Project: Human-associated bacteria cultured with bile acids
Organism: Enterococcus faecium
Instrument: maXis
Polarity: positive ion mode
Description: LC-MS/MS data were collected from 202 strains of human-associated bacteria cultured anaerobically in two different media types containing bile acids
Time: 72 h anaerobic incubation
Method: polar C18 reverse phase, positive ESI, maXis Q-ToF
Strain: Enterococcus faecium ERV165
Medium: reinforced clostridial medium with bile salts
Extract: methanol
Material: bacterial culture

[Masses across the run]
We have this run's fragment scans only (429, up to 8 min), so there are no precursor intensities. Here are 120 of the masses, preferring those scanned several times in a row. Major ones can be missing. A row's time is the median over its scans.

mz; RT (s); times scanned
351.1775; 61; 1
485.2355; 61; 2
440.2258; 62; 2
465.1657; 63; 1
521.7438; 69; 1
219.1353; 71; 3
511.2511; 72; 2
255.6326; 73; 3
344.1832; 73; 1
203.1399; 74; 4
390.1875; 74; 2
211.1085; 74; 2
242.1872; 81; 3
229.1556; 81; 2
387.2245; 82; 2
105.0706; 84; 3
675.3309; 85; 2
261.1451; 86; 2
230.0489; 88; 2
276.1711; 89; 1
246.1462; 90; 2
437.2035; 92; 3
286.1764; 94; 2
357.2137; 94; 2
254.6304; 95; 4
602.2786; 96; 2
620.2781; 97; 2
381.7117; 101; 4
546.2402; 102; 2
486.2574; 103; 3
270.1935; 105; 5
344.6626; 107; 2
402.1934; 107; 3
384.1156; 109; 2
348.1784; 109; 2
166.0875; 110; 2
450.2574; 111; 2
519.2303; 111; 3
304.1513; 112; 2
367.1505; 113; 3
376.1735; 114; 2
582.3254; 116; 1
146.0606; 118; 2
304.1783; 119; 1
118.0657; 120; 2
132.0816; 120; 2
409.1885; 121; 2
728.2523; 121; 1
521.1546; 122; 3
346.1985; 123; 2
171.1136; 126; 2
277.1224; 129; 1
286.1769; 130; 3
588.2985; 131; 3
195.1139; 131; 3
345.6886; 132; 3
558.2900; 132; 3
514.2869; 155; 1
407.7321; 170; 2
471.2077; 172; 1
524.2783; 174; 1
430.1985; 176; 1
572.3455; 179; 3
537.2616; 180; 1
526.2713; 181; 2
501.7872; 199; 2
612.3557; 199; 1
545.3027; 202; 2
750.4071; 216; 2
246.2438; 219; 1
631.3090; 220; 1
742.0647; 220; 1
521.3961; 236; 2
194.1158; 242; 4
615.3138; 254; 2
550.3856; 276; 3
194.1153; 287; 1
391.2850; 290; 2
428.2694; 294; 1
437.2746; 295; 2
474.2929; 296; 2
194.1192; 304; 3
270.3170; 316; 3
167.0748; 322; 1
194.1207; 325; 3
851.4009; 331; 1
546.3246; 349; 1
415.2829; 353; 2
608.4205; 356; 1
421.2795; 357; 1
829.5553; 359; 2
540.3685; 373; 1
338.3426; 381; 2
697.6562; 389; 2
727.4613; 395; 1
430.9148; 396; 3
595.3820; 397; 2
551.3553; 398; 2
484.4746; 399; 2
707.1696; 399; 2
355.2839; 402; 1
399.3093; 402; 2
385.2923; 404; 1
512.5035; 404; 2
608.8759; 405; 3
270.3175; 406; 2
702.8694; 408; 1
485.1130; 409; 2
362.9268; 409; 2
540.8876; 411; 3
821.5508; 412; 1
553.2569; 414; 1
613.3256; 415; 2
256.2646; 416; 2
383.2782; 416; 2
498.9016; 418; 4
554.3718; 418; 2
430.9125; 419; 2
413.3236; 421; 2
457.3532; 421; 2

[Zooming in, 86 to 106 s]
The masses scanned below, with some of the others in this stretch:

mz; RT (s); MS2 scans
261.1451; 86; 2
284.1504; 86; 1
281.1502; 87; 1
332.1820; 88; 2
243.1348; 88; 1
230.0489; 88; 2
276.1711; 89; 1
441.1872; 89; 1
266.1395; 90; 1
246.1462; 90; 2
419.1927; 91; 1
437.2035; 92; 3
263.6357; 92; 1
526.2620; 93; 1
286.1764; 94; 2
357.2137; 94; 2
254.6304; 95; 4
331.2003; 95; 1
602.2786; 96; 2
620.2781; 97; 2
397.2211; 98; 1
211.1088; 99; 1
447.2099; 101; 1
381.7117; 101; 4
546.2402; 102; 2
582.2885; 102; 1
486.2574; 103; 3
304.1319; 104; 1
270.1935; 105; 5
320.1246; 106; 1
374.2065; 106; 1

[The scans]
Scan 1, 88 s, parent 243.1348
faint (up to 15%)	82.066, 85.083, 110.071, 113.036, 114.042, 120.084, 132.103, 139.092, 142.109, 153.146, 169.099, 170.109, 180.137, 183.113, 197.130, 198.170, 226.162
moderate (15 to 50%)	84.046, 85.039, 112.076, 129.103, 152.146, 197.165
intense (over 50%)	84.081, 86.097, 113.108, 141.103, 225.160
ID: Losses from the precursor: CH2O2 to 197.130. Tentative composition C11H19N2O4+. A better scan would help confirm this. (p = 0.77)

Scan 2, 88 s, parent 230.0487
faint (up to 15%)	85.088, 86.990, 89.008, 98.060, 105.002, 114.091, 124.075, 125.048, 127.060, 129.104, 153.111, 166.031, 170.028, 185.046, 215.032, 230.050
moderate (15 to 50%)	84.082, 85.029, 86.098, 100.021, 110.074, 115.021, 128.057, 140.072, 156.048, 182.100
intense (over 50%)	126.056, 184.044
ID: Losses from the precursor: CH2O2 to 184.044, C2H2O3 to 156.048. Composition C9H12NO4S+; not identified further. A better scan would help confirm this.

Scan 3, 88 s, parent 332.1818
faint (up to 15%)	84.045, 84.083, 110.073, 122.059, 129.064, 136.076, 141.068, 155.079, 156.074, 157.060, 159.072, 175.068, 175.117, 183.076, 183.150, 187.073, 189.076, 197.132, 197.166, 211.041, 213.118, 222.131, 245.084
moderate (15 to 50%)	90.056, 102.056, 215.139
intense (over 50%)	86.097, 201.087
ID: Likely formula C14H25N3O6 ([M+H]+, ion C14H26N3O6+). (p = 0.80).
Structure candidates for C14H25N3O6 [M+H]+, most likely first:
  22% Ile-Glu-Ala, CCC(C)C(N)C(=O)NC(CCC(=O)O)C(=O)NC(C)C(=O)O
  78% other

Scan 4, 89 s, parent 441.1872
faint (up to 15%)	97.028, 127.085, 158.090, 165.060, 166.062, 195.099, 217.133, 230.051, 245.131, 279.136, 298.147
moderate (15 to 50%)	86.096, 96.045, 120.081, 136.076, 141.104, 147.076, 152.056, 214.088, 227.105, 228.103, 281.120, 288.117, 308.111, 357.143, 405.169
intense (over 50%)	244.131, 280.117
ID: Losses from the precursor: C6H10O5 to 279.136. Likely formula C20H28N2O9 ([M+H]+, ion C20H29N2O9+). (p = 0.88). Class: Carboxylic acids and derivatives. A better scan would help confirm this.
Structure candidates for C20H28N2O9 [M+H]+, most likely first:
  6% O=C(CNC(Cc1ccc(O)cc1)C(=O)N1CCCC1C(=O)O)C(O)C(O)C(O)CO (in silico)
  5% O=C(O)C1CCCN1C(=O)C(Cc1ccc(O)cc1)NCC1(O)OC(CO)C(O)C1O (in silico)
  89% other

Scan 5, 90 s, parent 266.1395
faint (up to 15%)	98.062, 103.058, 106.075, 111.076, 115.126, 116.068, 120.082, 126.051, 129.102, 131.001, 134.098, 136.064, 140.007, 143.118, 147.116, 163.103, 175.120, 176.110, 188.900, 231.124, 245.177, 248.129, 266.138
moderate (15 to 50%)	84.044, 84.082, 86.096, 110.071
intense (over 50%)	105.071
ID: Losses from the precursor: H2O to 248.129, C5H8O4 to 134.098, C6H10O4 to 120.082. Tentative composition C14H20NO4+. This spectrum alone may not be enough to confirm it.

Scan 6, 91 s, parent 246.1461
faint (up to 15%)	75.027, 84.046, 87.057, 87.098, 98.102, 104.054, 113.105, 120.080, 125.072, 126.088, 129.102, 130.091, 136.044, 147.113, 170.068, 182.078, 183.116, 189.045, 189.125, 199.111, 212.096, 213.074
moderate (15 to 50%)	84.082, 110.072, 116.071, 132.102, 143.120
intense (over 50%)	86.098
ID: Composition C10H20N3O4+; not identified further. A better scan would help confirm this.

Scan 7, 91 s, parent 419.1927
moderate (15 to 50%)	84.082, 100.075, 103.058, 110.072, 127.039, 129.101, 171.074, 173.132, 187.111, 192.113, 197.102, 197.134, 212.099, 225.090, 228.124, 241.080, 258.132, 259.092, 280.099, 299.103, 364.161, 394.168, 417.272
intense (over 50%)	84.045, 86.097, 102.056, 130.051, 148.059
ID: Fragments with one fitting formula: 130.051 C5H8NO3+, 102.056 C4H8NO2+, 84.045 C4H6NO+. Possible markers: 84.045 (glutamate or glutamine fragment). No confident formula. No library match.

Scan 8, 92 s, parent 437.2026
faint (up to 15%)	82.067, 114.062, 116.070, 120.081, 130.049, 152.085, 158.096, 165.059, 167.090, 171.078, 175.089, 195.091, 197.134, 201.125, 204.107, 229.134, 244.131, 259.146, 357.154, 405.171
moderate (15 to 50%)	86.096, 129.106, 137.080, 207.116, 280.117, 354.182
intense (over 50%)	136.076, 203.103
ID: Tentative composition C20H29N4O7+. A better scan would help confirm this. (p = 0.73)

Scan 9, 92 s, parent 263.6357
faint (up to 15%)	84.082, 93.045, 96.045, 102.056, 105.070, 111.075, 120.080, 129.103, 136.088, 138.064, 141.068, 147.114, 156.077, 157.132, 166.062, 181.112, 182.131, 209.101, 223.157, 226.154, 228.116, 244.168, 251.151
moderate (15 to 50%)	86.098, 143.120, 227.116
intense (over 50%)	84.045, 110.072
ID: No confident formula. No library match.

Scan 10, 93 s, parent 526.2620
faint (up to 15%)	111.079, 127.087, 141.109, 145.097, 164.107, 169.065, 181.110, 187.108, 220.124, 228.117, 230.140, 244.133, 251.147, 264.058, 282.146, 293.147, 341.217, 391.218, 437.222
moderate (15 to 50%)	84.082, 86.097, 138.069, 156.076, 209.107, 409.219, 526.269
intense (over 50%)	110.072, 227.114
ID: Tentative composition C22H36N7O8+. (p = 0.55)

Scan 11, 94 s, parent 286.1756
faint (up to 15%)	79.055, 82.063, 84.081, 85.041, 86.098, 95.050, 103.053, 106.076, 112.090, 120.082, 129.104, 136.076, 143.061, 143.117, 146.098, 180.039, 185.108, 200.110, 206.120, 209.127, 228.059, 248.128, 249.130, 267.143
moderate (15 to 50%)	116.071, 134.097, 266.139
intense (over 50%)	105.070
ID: Likely formula C13H23N3O4 ([M+H]+, ion C13H24N3O4+). A better scan would help confirm this. (p = 0.81).
Structure candidates for C13H23N3O4 [M+H]+, most likely first:
  12% CC(C)CC(N)C(=O)NCC(=O)N1CCCC1C(=O)O
  8% Ile-Gly-Pro, CCC(C)C(N)C(=O)NCC(=O)N1CCCC1C(=O)O
  7% Gly-Leu-Pro, CC(C)CC(NC(=O)CN)C(=O)N1CCCC1C(=O)O
  6% Gly-Ile-Pro, CCC(C)C(NC(=O)CN)C(=O)N1CCCC1C(=O)O
  6% Val-Ala-Pro, CC(NC(=O)C(N)C(C)C)C(=O)N1CCCC1C(=O)O
  61% other

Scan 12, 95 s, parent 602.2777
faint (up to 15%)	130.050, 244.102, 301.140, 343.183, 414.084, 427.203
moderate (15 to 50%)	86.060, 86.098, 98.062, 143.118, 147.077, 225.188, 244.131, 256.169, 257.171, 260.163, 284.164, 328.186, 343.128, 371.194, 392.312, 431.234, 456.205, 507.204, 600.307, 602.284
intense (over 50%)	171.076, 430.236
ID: Likely formula C24H39N7O11 ([M+H]+, ion C24H40N7O11+). (p = 0.89) Class: Carboxylic acids and derivatives. A better scan would help confirm this.

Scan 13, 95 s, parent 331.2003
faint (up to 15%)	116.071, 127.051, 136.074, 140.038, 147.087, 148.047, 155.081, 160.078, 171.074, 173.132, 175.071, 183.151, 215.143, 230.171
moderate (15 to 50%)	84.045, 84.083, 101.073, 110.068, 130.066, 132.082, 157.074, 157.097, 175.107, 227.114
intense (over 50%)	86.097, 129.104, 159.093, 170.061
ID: Fragments with one fitting formula: 132.082 C9H10N+, 130.066 C9H8N+, 116.071 C5H10NO2+, 86.097 C5H12N+, 84.045 C4H6NO+. Possible markers: 130.066 (indole methylene), 86.097 (leucine or isoleucine immonium), 84.045 (glutamate or glutamine fragment). No confident formula. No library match.

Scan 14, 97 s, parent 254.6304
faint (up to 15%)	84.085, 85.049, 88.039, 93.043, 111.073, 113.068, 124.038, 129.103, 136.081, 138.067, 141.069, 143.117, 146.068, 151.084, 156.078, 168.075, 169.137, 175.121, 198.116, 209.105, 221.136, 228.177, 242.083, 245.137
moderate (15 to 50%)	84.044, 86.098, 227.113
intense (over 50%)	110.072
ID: No confident formula. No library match.

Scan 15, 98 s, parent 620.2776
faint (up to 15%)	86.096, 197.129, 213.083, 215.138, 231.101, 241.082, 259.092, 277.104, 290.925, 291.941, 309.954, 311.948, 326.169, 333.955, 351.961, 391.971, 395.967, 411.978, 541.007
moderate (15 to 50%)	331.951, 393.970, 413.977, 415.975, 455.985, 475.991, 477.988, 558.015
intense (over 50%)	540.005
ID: Composition C25H42N5O13+; not identified further. A better scan would help confirm this. Much of the strong signal is not assigned to this ion.

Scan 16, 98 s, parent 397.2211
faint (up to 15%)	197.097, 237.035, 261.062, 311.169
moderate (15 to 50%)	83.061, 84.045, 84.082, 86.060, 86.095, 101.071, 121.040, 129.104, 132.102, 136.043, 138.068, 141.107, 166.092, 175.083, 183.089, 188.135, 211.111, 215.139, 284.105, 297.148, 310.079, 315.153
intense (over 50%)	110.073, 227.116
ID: Tentative composition C17H29N6O5+. A better scan would help confirm this. (p = 0.70)

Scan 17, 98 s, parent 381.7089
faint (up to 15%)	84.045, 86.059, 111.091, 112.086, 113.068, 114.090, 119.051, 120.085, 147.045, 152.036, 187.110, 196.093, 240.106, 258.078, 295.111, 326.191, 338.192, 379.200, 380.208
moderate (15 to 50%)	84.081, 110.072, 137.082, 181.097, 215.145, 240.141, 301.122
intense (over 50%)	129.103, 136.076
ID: Fragments with one fitting formula: 136.076 C8H10NO+, 112.086 C5H10N3+, 86.059 C4H8NO+, 84.081 C5H10N+, 84.045 C4H6NO+. Possible markers: 136.076 (tyrosine immonium), 84.081 (lysine or pipecolate immonium). No confident formula. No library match.

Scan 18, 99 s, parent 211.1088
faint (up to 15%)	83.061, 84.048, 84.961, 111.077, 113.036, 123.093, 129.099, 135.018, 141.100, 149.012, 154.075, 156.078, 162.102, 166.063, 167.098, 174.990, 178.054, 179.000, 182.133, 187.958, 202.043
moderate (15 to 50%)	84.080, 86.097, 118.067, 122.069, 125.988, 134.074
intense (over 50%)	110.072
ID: Fragments with one fitting formula: 86.097 C5H12N+, 84.080 C5H10N+, 83.061 C4H7N2+. Possible markers: 86.097 (leucine or isoleucine immonium), 84.080 (lysine or pipecolate immonium). No confident formula. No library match.

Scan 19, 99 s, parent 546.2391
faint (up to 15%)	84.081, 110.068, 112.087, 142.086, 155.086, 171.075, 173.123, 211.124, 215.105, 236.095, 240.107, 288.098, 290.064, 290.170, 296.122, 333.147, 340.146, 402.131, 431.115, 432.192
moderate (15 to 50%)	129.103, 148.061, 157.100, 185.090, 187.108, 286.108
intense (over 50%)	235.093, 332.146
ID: Tentative composition C22H36N5O11+. A better scan would help confirm this. (p = 0.78)

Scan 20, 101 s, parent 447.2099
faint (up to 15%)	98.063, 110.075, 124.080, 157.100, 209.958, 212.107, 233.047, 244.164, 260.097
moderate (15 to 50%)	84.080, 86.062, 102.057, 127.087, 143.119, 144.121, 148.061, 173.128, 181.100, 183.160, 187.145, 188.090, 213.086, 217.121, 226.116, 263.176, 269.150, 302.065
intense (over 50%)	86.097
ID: Fragments with one fitting formula: 127.087 C6H11N2O+, 86.097 C5H12N+, 84.080 C5H10N+. Possible markers: 86.097 (leucine or isoleucine immonium), 84.080 (lysine or pipecolate immonium). No confident formula. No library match.

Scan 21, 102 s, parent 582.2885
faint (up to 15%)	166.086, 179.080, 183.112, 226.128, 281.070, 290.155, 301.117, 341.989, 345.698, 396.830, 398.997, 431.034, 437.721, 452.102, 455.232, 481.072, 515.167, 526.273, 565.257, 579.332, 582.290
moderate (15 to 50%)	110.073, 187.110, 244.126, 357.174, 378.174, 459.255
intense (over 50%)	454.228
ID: Tentative composition C25H40N7O9+. A better scan would help confirm this. (p = 0.66).
Structure candidates for C25H39N7O9 [M+H]+, most likely first:
  10% CC(N)C(=O)NCC(=O)N1CCCC1C(=O)N1CC(O)CC1C(=O)NCC(=O)N1CCCC1C(=O)NC(C)C(=O)O (in silico)
  90% other

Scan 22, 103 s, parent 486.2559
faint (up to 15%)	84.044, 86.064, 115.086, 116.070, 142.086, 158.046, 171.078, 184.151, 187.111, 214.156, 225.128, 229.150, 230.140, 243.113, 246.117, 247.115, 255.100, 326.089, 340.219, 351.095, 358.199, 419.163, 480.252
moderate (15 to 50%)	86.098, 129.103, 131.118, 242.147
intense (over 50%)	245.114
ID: Tentative composition C21H36N5O8+. (p = 0.58)

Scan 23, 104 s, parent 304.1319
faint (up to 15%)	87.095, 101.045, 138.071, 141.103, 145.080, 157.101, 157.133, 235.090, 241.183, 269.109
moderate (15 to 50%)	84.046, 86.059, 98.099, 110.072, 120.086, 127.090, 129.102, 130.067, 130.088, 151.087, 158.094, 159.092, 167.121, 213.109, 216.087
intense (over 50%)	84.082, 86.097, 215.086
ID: Fragments with one fitting formula: 159.092 C10H11N2+, 141.103 C7H13N2O+, 129.102 C6H13N2O+, 86.097 C5H12N+, 86.059 C4H8NO+. Possible markers: 159.092 (tryptophan immonium), 86.097 (leucine or isoleucine immonium). No confident formula. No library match.

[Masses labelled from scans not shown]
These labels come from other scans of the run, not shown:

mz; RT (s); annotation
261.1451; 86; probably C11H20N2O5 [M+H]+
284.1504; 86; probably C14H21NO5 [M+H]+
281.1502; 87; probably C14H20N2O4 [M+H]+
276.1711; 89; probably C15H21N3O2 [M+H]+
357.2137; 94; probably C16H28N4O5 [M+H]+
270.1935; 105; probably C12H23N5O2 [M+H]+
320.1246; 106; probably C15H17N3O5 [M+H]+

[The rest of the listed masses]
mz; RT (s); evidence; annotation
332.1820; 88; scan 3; probably C14H25N3O6 [M+H]+
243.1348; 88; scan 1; tentatively C11H19N2O4+
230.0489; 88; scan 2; probably C9H12NO4S+
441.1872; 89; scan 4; probably C20H28N2O9 [M+H]+
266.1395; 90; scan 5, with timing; probably [M+H-H2O]+ of the molecule that gives 284.1504 (C14H21NO5)
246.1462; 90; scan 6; probably C10H20N3O4+
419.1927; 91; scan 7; no label
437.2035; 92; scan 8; tentatively C20H29N4O7+
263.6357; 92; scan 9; no label
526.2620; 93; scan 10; tentatively C22H36N7O8+
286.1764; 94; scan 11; probably C13H23N3O4 [M+H]+
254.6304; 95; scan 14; no label
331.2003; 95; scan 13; no label
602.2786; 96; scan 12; probably C24H39N7O11 [M+H]+
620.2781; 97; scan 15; probably C25H42N5O13+ (the spectrum may be mixed)
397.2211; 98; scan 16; tentatively C17H29N6O5+
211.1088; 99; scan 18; no label
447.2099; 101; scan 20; no label
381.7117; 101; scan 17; no label
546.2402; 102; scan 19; tentatively C22H36N5O11+
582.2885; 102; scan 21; tentatively C25H40N7O9+
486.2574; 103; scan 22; tentatively C21H36N5O8+
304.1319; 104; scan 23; no label
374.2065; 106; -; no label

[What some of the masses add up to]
- At 86 s, 2 masses probably come from one molecule, C14H21NO5: 284.1504 [M+H]+ and 266.1395 [M+H-H2O]+.